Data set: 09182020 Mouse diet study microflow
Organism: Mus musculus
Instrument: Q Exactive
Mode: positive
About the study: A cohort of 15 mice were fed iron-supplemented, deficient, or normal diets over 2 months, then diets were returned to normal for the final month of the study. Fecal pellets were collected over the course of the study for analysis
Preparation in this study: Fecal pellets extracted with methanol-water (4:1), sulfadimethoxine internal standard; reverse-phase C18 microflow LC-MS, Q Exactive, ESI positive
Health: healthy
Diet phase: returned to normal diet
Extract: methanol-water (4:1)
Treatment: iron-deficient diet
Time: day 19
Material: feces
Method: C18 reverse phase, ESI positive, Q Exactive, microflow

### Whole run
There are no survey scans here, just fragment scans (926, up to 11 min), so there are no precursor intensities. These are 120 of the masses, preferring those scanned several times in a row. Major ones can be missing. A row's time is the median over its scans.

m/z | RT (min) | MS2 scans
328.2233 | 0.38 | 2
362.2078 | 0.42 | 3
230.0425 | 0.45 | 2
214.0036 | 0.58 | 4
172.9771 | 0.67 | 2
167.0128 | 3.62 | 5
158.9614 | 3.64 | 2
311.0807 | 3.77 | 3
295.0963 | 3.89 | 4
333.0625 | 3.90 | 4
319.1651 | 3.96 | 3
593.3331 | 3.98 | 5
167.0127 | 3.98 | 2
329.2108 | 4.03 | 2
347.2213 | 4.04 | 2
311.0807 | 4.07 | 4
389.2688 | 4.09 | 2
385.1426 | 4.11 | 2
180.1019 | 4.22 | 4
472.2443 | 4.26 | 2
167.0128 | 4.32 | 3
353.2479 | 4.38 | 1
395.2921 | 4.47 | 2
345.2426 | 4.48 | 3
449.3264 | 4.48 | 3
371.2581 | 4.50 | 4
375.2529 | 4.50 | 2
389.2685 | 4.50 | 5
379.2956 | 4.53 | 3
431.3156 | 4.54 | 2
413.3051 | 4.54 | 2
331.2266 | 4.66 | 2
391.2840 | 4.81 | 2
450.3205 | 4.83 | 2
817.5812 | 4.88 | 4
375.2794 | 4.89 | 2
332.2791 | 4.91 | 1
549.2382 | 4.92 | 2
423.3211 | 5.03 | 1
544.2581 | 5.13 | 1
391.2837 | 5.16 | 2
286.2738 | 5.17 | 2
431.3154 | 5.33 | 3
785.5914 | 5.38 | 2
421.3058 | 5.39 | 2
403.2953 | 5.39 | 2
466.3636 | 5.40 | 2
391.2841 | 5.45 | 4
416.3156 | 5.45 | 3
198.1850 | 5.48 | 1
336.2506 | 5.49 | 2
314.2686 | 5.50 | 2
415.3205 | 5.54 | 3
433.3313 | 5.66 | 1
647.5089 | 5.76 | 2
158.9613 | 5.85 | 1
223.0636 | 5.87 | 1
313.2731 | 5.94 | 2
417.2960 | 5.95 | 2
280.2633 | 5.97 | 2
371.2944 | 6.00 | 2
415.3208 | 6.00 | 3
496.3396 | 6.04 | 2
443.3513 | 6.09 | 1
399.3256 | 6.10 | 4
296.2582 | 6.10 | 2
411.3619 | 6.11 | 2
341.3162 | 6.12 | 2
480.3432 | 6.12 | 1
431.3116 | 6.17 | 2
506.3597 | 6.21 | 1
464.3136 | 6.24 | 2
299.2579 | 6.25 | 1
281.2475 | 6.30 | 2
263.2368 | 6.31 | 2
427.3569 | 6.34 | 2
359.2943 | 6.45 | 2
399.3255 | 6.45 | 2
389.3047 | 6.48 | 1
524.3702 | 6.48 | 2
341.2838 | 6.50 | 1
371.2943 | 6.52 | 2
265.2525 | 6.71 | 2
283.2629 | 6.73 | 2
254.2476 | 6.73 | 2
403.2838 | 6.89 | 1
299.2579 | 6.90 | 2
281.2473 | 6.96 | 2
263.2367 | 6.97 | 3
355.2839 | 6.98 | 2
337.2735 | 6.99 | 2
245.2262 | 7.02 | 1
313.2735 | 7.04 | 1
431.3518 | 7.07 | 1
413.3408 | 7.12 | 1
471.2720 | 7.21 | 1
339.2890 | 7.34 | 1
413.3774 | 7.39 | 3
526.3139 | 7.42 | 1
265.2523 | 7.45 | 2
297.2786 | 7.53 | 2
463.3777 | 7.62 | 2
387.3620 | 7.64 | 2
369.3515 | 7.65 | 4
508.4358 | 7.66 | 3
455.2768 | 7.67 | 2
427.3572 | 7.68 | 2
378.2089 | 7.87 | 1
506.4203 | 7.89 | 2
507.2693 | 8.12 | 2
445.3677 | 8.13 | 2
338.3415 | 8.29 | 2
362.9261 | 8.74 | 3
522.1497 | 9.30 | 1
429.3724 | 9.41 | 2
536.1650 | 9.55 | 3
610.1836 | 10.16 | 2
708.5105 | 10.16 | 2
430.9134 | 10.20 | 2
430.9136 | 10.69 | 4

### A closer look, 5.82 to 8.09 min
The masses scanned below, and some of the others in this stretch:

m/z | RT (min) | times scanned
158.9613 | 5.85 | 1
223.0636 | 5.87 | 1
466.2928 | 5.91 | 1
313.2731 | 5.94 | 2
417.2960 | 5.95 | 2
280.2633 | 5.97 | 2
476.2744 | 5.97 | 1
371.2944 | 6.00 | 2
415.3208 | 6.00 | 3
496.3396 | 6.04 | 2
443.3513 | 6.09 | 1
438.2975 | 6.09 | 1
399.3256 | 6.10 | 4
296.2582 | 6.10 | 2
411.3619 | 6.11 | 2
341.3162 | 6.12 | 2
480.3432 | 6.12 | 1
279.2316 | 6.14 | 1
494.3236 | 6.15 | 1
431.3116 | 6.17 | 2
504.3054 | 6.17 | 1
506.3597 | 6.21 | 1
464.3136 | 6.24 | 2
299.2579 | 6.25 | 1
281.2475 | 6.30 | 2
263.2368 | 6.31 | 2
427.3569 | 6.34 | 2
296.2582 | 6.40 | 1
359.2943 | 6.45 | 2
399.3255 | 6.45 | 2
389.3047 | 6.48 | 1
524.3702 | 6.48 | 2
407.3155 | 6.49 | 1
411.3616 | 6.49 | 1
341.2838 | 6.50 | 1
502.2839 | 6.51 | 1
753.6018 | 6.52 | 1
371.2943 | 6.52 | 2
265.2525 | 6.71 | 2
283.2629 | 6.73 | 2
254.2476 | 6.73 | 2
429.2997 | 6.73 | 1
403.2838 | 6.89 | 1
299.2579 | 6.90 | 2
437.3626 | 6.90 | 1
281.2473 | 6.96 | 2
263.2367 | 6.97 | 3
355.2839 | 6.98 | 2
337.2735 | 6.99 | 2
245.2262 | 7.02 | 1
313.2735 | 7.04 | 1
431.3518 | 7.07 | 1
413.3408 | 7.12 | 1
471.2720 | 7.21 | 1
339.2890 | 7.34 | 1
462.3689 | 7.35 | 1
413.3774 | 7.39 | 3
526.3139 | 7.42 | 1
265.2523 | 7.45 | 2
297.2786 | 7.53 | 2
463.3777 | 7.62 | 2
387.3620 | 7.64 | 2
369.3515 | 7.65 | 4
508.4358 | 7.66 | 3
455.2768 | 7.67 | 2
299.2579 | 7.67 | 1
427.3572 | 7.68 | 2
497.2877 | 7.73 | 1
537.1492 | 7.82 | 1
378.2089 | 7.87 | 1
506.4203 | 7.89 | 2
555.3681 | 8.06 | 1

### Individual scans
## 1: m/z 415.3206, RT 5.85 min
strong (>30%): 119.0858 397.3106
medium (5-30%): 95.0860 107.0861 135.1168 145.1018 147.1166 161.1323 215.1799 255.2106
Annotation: Ion formula C27H43O3+; adduct and structure open.
Annotated peaks:
  95.0860 = C7H11+
  107.0861 = C8H11+
  119.0858 = C9H11+
  145.1018 = C11H13+
  147.1166 = C11H15+
  161.1323 = C12H17+
  215.1799 = C16H23+
  255.2106 = C19H27+ (loss of C8H16O3)
  397.3106 = C27H41O2+ (loss of H2O)

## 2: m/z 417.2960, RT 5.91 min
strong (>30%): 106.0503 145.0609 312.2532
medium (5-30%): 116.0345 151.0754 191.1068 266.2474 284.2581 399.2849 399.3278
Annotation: Likely formula C21H40N2O6 ([M+H]+, ion C21H41N2O6+). Likely class: Carboxylic acids and derivatives.
Ranked candidates for C21H40N2O6 [M+H]+:
  CCCCCCCCCCCCCC(O)CC(=O)NCC(=O)NC(CO)C(=O)O (in silico) (0.15)
  CC(C)CCCCCCCCCCC(O)CC(=O)NCC(=O)NC(CO)C(=O)O (in silico) (0.06)
  other (0.79)
Annotated peaks:
  106.0503 = C3H8NO3+
  116.0345 = C4H6NO3+
  145.0609 = C5H9N2O3+
  151.0754 = C9H11O2+
  191.1068 = C12H15O2+
  266.2474 = C17H32NO+ (loss of C4H9NO5)
  284.2581 = C17H34NO2+ (loss of C4H7NO4)
  312.2532 = C18H34NO3+ (loss of C3H7NO3)
  399.2849 = C21H39N2O5+ (loss of H2O)

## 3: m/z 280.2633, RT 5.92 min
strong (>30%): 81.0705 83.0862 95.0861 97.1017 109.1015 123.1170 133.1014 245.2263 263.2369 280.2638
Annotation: Ion formula C18H34NO+; adduct and structure open. Likely class: Fatty Acyls.
Annotated peaks:
  81.0705 = C6H9+ (loss of C12H25NO)
  83.0862 = C6H11+ (loss of C12H23NO)
  95.0861 = C7H11+ (loss of C11H23NO)
  97.1017 = C7H13+ (loss of C11H21NO)
  109.1015 = C8H13+ (loss of C10H21NO)
  123.1170 = C9H15+ (loss of C9H19NO)
  133.1014 = C10H13+
  245.2263 = C18H29+ (loss of H2O + NH3)
  263.2369 = C18H31O+ (loss of NH3)
  280.2638 = C18H34NO+ precursor

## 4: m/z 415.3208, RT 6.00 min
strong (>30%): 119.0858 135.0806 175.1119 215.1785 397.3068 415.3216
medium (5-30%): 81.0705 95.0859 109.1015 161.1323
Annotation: Ion formula C27H43O3+; adduct and structure open.
Annotated peaks:
  81.0705 = C6H9+
  95.0859 = C7H11+
  109.1015 = C8H13+
  119.0858 = C9H11+
  135.0806 = C9H11O+
  161.1323 = C12H17+
  175.1119 = C12H15O+
  415.3216 = C27H43O3+ precursor

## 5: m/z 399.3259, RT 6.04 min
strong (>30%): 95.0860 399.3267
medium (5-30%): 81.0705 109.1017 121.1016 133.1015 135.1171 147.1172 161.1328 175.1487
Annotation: Ion formula C27H43O2+; adduct and structure open.
Annotated peaks:
  81.0705 = C6H9+
  95.0860 = C7H11+
  109.1017 = C8H13+
  133.1015 = C10H13+
  147.1172 = C11H15+
  161.1328 = C12H17+
  175.1487 = C13H19+
  399.3267 = C27H43O2+ precursor

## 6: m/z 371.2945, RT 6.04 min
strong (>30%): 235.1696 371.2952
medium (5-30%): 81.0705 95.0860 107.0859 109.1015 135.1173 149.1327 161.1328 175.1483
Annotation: Ion formula C25H39O2+; adduct and structure open.
Annotated peaks:
  81.0705 = C6H9+
  95.0860 = C7H11+
  107.0859 = C8H11+
  109.1015 = C8H13+
  149.1327 = C11H17+
  161.1328 = C12H17+
  175.1483 = C13H19+ (loss of C12H20O2)
  235.1696 = C15H23O2+ (loss of C10H16)
  371.2952 = C25H39O2+ precursor

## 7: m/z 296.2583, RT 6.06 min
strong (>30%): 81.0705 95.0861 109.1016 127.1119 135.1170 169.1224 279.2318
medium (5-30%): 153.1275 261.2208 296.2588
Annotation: Ion formula C18H34NO2+; adduct and structure open.
Annotated peaks:
  81.0705 = C6H9+
  95.0861 = C7H11+
  109.1016 = C8H13+ (loss of C10H21NO2)
  127.1119 = C8H15O+ (loss of C10H19NO)
  153.1275 = C10H17O+ (loss of C8H17NO)
  169.1224 = C10H17O2+ (loss of C8H17N)
  261.2208 = C18H29O+ (loss of H2O + NH3)
  279.2318 = C18H31O2+ (loss of NH3)
  296.2588 = C18H34NO2+ precursor

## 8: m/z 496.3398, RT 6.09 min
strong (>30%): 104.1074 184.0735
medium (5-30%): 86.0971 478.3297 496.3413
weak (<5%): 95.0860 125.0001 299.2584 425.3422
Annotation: Fragments are those of a lysophosphatidylcholine. Mass fits LPC 16:0, C24H50NO7P, as [M+H]+. Branching and the place of the chain on the backbone are not determined.
Annotated peaks:
  86.0971 = C5H12N+
  104.1074 = C5H14NO+
  125.0001 = C2H6O4P+
  184.0735 = C5H15NO4P+
  478.3297 = C24H49NO6P+ (loss of H2O)
  496.3413 = C24H51NO7P+ precursor

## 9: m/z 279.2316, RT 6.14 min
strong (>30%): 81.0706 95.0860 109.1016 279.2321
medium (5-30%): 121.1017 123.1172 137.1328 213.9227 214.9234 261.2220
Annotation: Level 3: C18H30O2 | [M+H]+ | FA 18:3 or isomer.
Annotated peaks:
  81.0706 = C6H9+ (loss of C12H22O2)
  95.0860 = C7H11+ (loss of C11H20O2)
  109.1016 = C8H13+ (loss of C10H18O2)
  123.1172 = C9H15+ (loss of C9H16O2)
  137.1328 = C10H17+ (loss of C8H14O2)
  261.2220 = C18H29O+ (loss of H2O)
  279.2321 = C18H31O2+ precursor

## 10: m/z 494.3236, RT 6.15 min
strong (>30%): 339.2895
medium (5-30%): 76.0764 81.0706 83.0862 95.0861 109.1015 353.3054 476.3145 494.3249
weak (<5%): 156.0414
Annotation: Likely formula C24H48NO7P ([M+H]+, ion C24H49NO7P+).
Ranked candidates for C24H48NO7P [M+H]+:
  CCCCCCCCC=CCCCCCCCC(=O)OCC(O)COP(=O)(O)OCCNC (in silico) (0.14)
  CCCCCCCCC=CCCCCCCCC(=O)OC(CO)COP(=O)(O)OCCNC (in silico) (0.08)
  other (0.78)
Annotated peaks:
  76.0764 = C3H10NO+
  81.0706 = C6H9+
  83.0862 = C6H11+
  95.0861 = C7H11+
  109.1015 = C8H13+
  339.2895 = C21H39O3+ (loss of C3H10NO4P)
  353.3054 = C22H41O3+ (loss of C2H8NO4P)
  476.3145 = C24H47NO6P+ (loss of H2O)
  494.3249 = C24H49NO7P+ precursor

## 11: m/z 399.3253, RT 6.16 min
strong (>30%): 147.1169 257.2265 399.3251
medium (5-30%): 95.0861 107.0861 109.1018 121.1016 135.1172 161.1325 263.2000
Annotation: Likely formula C27H46O4 ([M+H-2H2O]+, ion C27H43O2+).
Ranked candidates:
  3beta,7beta-Dihydroxy-5beta-cholestan-26-oic acid, CC(CCCC(C)C1CCC2C3C(O)CC4CC(O)CCC4(C)C3CCC12C)C(=O)O as [M+H-2H2O]+ (0.21)
  3-hydroxy-5-cholestenoic acid, CC(CCCC(C)C1CCC2C3CC=C4CC(O)CCC4(C)C3CCC12C)C(=O)O as [M+H-H2O]+ (0.20)
  other (0.59)
Annotated peaks:
  95.0861 = C7H11+
  107.0861 = C8H11+
  109.1018 = C8H13+
  147.1169 = C11H15+
  161.1325 = C12H17+
  257.2265 = C19H29+ (loss of C8H14O2)
  399.3251 = C27H43O2+ precursor

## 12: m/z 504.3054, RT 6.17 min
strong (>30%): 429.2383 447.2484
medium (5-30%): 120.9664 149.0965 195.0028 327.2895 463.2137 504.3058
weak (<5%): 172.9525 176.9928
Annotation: Likely formula C23H48NO7P ([M+Na]+, ion C23H48NNaO7P+).
Ranked candidates for C23H48NO7P [M+Na]+:
  CCCCCCCCCCCCCCCCC(=O)OCC(O)COP(=O)(O)OCCNC (in silico) (0.21)
  other (0.79)
Annotated peaks:
  149.0965 = C10H13O+
  195.0028 = C3H9NaO6P+
  327.2895 = C20H39O3+ (loss of C3H9NNaO4P)
  429.2383 = C20H39NaO6P+ (loss of C3H9NO)
  447.2484 = C20H41NaO7P+ (loss of C3H7N)
  504.3058 = C23H48NNaO7P+ precursor

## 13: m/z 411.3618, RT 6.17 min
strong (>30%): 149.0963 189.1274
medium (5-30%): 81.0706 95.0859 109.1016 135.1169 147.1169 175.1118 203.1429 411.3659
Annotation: Ion formula C29H47O+; adduct and structure open.
Annotated peaks:
  81.0706 = C6H9+
  95.0859 = C7H11+
  109.1016 = C8H13+
  147.1169 = C11H15+
  149.0963 = C10H13O+
  175.1118 = C12H15O+
  189.1274 = C13H17O+
  203.1429 = C14H19O+
  411.3659 = C29H47O+ precursor

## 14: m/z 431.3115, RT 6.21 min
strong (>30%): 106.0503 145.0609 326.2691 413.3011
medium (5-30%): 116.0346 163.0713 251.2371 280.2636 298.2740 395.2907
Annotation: Likely formula C22H42N2O6 ([M+H]+, ion C22H43N2O6+).
Annotated peaks:
  106.0503 = C3H8NO3+
  116.0346 = C4H6NO3+
  145.0609 = C5H9N2O3+
  163.0713 = C5H11N2O4+
  251.2371 = C17H31O+ (loss of C5H12N2O5)
  280.2636 = C18H34NO+ (loss of C4H9NO5)
  298.2740 = C18H36NO2+ (loss of C4H7NO4)
  326.2691 = C19H36NO3+ (loss of C3H7NO3)
  395.2907 = C22H39N2O4+ (loss of 2 H2O)
  413.3011 = C22H41N2O5+ (loss of H2O)

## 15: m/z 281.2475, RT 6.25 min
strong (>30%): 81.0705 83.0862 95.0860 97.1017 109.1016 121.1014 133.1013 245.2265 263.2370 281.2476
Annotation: Ion formula C18H33O2+; adduct and structure open.
Annotated peaks:
  81.0705 = C6H9+
  83.0862 = C6H11+ (loss of C12H22O2)
  95.0860 = C7H11+ (loss of C11H22O2)
  97.1017 = C7H13+ (loss of C11H20O2)
  109.1016 = C8H13+ (loss of C10H20O2)
  133.1013 = C10H13+
  245.2265 = C18H29+ (loss of 2 H2O)
  263.2370 = C18H31O+ (loss of H2O)
  281.2476 = C18H33O2+ precursor

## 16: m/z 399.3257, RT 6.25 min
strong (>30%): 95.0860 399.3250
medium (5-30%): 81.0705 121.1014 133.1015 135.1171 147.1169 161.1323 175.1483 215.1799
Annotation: Level 3: related to the [M+H-2H2O]+ ion of ChenoDeoxyCholic acid, CC(CCC(=O)O)C1CCC2C3C(O)CC4CC(O)CCC4(C)C3CCC12C, with +C3H6 (+42.0470 Da). (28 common, 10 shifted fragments) Ion formula C27H43O2+.
Annotated peaks:
  81.0705 = C6H9+
  95.0860 = C7H11+
  133.1015 = C10H13+
  147.1169 = C11H15+
  161.1323 = C12H17+
  175.1483 = C13H19+
  215.1799 = C16H23+ (loss of C11H20O2)
  399.3250 = C27H43O2+ precursor

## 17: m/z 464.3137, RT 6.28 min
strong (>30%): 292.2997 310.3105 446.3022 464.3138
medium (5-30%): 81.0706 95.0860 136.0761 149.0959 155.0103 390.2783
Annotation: Level 3: C23H46NO6P | [M+H]+ | LPE O-18:2 or isomer. The chain is known only by its carbons and double bonds.
Annotated peaks:
  81.0706 = C6H9+
  95.0860 = C7H11+
  155.0103 = C3H8O5P+
  292.2997 = C20H38N+ (loss of C3H9O6P)
  310.3105 = C20H40NO+ (loss of C3H7O5P)
  390.2783 = C20H41NO4P+ (loss of C3H6O2)
  446.3022 = C23H45NO5P+ (loss of H2O)
  464.3138 = C23H47NO6P+ precursor

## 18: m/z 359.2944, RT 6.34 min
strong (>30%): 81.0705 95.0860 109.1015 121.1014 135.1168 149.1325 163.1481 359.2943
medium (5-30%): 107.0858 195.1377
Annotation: Level 2: Lithocholic acid | C24H40O3 | [M+H-H2O]+ | C12(C)CCC3C(CCC4CC(O)CCC43C)C1CCC2C(C)CCC(=O)O No standard was run, so an isomer is possible.
Annotated peaks:
  81.0705 = C6H9+
  95.0860 = C7H11+
  107.0858 = C8H11+
  109.1015 = C8H13+
  149.1325 = C11H17+
  163.1481 = C12H19+ (loss of C12H20O2)
  195.1377 = C12H19O2+ (loss of C12H20)
  359.2943 = C24H39O2+ precursor

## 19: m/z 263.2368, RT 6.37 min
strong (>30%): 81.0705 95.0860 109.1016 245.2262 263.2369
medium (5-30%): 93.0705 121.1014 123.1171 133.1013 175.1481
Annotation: Ion formula C18H31O+; adduct and structure open.
Annotated peaks:
  81.0705 = C6H9+ (loss of C12H22O)
  93.0705 = C7H9+ (loss of C11H22O)
  95.0860 = C7H11+ (loss of C11H20O)
  109.1016 = C8H13+ (loss of C10H18O)
  123.1171 = C9H15+ (loss of C9H16O)
  133.1013 = C10H13+ (loss of C8H18O)
  175.1481 = C13H19+ (loss of C5H12O)
  245.2262 = C18H29+ (loss of H2O)
  263.2369 = C18H31O+ precursor

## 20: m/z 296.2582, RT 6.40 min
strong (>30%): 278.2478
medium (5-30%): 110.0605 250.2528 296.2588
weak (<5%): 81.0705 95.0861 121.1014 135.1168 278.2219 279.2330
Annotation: Ion formula C18H34NO2+; adduct and structure open.
Annotated peaks:
  81.0705 = C6H9+
  95.0861 = C7H11+
  110.0605 = C6H8NO+ (loss of C12H26O)
  250.2528 = C17H32N+ (loss of CH2O2)
  278.2478 = C18H32NO+ (loss of H2O)
  279.2330 = C18H31O2+ (loss of NH3)
  296.2588 = C18H34NO2+ precursor

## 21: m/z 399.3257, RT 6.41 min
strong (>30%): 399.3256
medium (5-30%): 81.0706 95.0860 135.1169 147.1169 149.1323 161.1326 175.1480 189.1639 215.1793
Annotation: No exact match. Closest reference: ChenoDeoxyCholic acid, CC(CCC(=O)O)C1CCC2C3C(O)CC4CC(O)CCC4(C)C3CCC12C ([M+H-2H2O]+ 357.2788), shifted by +42.0470 (+C3H6). (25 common, 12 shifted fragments) Ion formula C27H43O2+. The scaffold is a hypothesis.
Annotated peaks:
  81.0706 = C6H9+
  95.0860 = C7H11+
  147.1169 = C11H15+
  149.1323 = C11H17+
  161.1326 = C12H17+
  175.1480 = C13H19+
  189.1639 = C14H21+
  215.1793 = C16H23+ (loss of C11H20O2)
  399.3256 = C27H43O2+ precursor

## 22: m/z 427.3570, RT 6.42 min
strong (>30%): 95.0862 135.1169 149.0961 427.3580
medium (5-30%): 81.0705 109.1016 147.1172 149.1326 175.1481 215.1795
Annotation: Ion formula C29H47O2+; adduct and structure open.
Annotated peaks:
  81.0705 = C6H9+
  95.0862 = C7H11+
  109.1016 = C8H13+
  147.1172 = C11H15+
  149.0961 = C10H13O+
  149.1326 = C11H17+
  175.1481 = C13H19+
  215.1795 = C16H23+
  427.3580 = C29H47O2+ precursor

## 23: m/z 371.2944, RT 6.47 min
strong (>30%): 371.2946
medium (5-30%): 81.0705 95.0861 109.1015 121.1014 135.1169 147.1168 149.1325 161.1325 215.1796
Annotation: Ion formula C25H39O2+; adduct and structure open.
Annotated peaks:
  81.0705 = C6H9+
  95.0861 = C7H11+
  109.1015 = C8H13+
  147.1168 = C11H15+
  149.1325 = C11H17+
  161.1325 = C12H17+
  215.1796 = C16H23+ (loss of C9H16O2)
  371.2946 = C25H39O2+ precursor

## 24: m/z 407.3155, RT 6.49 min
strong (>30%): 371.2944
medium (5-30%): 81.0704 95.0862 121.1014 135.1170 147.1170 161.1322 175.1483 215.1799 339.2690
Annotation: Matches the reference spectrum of Methyl Deoxycholate. Formula C25H42O4, ion [M+H]+, structure COC(=O)CCC(C)C1CCC2C3CCC4CC(O)CCC4(C)C3CC(O)C12C. Regioisomers cannot be ruled out by MS2.
Annotated peaks:
  81.0704 = C6H9+
  95.0862 = C7H11+
  147.1170 = C11H15+
  161.1322 = C12H17+
  175.1483 = C13H19+
  215.1799 = C16H23+ (loss of C9H20O4)
  339.2690 = C24H35O+
  371.2944 = C25H39O2+ (loss of 2 H2O)

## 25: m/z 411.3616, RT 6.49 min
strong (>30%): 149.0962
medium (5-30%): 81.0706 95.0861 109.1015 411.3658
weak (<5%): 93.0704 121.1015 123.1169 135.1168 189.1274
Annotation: Ion formula C29H47O+; adduct and structure open.
Annotated peaks:
  81.0706 = C6H9+
  95.0861 = C7H11+
  109.1015 = C8H13+
  149.0962 = C10H13O+
  411.3658 = C29H47O+ precursor

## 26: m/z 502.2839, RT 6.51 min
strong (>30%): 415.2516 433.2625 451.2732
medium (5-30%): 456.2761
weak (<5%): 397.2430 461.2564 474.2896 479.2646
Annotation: Formula candidates: C25H44NO7S+ 0.28.

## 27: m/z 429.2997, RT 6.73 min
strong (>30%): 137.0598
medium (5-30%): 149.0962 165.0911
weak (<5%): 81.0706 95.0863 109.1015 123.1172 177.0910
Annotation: Ion formula C27H41O4+; adduct and structure open.
Annotated peaks:
  137.0598 = C8H9O2+
  149.0962 = C10H13O+
  165.0911 = C10H13O2+

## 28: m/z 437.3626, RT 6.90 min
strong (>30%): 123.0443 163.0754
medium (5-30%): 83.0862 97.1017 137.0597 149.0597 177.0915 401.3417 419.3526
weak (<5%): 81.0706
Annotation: Likely formula C27H48O4 ([M+H]+, ion C27H49O4+).
Ranked candidates for C27H48O4 [M+H]+:
  OCCCCCCCCCCCCCCCCCCCC(O)Cc1cc(O)cc(O)c1 (in silico) (0.07)
  CCCCCCC(O)C(O)CCCCCCCCCCCCCc1cc(O)cc(O)c1 (in silico) (0.06)
  other (0.87)
Annotated peaks:
  83.0862 = C6H11+
  97.1017 = C7H13+
  123.0443 = C7H7O2+
  137.0597 = C8H9O2+
  149.0597 = C9H9O2+
  163.0754 = C10H11O2+
  177.0915 = C11H13O2+
  401.3417 = C27H45O2+ (loss of 2 H2O)
  419.3526 = C27H47O3+ (loss of H2O)

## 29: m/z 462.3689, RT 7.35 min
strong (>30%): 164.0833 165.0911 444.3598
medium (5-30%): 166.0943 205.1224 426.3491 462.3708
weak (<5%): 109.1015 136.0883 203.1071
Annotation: C27H48N3O3+ fits the precursor's mass; [M+H]+ of C27H47N3O3. Structure not assigned.
Annotated peaks:
  164.0833 = C10H12O2+•
  165.0911 = C10H13O2+
  205.1224 = C13H17O2+
  426.3491 = C27H44N3O+ (loss of 2 H2O)
  444.3598 = C27H46N3O2+ (loss of H2O)
  462.3708 = C27H48N3O3+ precursor

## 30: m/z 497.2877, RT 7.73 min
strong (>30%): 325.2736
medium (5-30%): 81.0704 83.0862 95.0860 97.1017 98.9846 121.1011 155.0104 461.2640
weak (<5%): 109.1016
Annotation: Likely formula C23H45O9P ([M+H]+, ion C23H46O9P+).
Annotated peaks:
  81.0704 = C6H9+
  83.0862 = C6H11+
  95.0860 = C7H11+
  97.1017 = C7H13+
  98.9846 = H4O4P+
  109.1016 = C8H13+
  155.0104 = C3H8O5P+
  325.2736 = C20H37O3+ (loss of C3H9O6P)

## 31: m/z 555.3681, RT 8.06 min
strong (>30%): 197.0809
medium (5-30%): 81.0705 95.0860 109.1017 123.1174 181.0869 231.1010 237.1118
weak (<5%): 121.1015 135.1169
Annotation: Ion formula C34H51O6+; adduct and structure open.
Annotated peaks:
  81.0705 = C6H9+
  95.0860 = C7H11+
  109.1017 = C8H13+
  123.1174 = C9H15+
  181.0869 = C10H13O3+
  197.0809 = C10H13O4+
  237.1118 = C13H17O4+

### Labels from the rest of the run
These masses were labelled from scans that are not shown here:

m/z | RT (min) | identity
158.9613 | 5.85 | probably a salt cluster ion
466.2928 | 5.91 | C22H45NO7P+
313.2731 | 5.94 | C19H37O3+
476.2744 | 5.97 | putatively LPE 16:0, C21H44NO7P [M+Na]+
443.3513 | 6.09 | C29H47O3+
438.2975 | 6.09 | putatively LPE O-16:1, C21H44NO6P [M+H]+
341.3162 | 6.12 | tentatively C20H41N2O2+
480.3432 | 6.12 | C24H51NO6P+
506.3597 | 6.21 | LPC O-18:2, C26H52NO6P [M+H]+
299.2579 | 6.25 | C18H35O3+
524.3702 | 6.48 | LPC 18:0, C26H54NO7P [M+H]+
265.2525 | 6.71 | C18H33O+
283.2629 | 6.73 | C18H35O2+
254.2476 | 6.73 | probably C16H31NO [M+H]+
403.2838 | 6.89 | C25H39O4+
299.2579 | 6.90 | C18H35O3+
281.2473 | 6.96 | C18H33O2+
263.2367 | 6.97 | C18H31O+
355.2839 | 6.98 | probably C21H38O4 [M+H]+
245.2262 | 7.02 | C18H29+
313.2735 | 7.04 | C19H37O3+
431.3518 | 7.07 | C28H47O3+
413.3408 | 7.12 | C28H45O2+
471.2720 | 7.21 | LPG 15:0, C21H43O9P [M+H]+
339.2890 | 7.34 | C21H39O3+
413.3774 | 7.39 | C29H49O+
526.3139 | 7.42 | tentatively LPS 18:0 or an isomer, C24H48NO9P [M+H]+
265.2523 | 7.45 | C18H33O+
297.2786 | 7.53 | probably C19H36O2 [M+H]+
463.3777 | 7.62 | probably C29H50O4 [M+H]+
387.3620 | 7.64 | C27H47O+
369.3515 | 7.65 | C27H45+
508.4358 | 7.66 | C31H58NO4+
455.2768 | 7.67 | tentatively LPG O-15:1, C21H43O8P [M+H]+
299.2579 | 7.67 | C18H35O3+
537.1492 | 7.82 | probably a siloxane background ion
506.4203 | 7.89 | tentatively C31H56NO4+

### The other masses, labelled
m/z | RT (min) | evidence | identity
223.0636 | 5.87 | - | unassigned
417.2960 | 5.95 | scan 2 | probably C21H40N2O6 [M+H]+
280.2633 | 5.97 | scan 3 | C18H34NO+
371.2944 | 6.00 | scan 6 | C25H39O2+
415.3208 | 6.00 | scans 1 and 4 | C27H43O3+
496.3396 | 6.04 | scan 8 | LPC 16:0, C24H50NO7P [M+H]+
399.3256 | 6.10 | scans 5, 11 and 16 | probably C27H46O4 [M+H-2H2O]+
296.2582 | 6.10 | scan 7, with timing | probably [M+NH4]+ of the molecule that gives 279.2316 (tentatively FA 18:3 or an isomer)
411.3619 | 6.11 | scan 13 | C29H47O+
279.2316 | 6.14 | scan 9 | tentatively FA 18:3 or an isomer, C18H30O2 [M+H]+
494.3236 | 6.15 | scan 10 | probably C24H48NO7P [M+H]+
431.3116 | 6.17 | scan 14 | probably C22H42N2O6 [M+H]+
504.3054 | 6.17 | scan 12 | probably C23H48NO7P [M+Na]+
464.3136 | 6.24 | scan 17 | tentatively LPE O-18:2 or an isomer, C23H46NO6P [M+H]+
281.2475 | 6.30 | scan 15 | C18H33O2+
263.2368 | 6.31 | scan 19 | C18H31O+
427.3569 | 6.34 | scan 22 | C29H47O2+
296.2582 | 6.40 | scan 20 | C18H34NO2+
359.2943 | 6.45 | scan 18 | putatively Lithocholic acid, C24H40O3 [M+H-H2O]+
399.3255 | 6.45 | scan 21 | C27H43O2+
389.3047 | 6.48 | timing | probably [M+H-H2O]+ of the molecule that gives 407.3155 (putatively Methyl Deoxycholate)
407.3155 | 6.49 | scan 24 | putatively Methyl Deoxycholate, C25H42O4 [M+H]+
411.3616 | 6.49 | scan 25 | C29H47O+
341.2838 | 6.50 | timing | probably [M+H-2H2O]+ of the molecule that gives 359.2943 (putatively Lithocholic acid)
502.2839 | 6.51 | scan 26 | unassigned
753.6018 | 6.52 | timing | probably [2M+H]+ of the molecule that gives 359.2943 (putatively Lithocholic acid)
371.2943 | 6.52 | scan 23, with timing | probably [M+H-2H2O]+ of the molecule that gives 407.3155 (putatively Methyl Deoxycholate)
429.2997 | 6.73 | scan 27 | C27H41O4+
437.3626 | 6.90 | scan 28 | probably C27H48O4 [M+H]+
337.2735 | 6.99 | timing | probably [M+H-H2O]+ of the molecule that gives 355.2839 (C21H38O4)
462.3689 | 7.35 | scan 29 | probably C27H47N3O3 [M+H]+
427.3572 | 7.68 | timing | probably [M+H-2H2O]+ of the molecule that gives 463.3777 (C29H50O4)
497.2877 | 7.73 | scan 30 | probably C23H45O9P [M+H]+
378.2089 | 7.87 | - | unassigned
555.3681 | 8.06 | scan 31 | C34H51O6+

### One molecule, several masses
- At 6.14 min, 2 masses probably come from one molecule, tentatively FA 18:3 or an isomer (C18H30O2): 279.2316 [M+H]+ and 296.2582 [M+NH4]+.
- At 6.45 min, 3 masses probably come from one molecule, putatively Lithocholic acid (C24H40O3): 359.2943 [M+H-H2O]+, 341.2838 [M+H-2H2O]+ and 753.6018 [2M+H]+.
- At 6.49 min, 3 masses probably come from one molecule, putatively Methyl Deoxycholate (C25H42O4): 407.3155 [M+H]+, 389.3047 [M+H-H2O]+ and 371.2943 [M+H-2H2O]+.
- At 6.98 min, 2 masses probably come from one molecule, C21H38O4: 355.2839 [M+H]+ and 337.2735 [M+H-H2O]+.
- At 7.62 min, 2 masses probably come from one molecule, C29H50O4: 463.3777 [M+H]+ and 427.3572 [M+H-2H2O]+.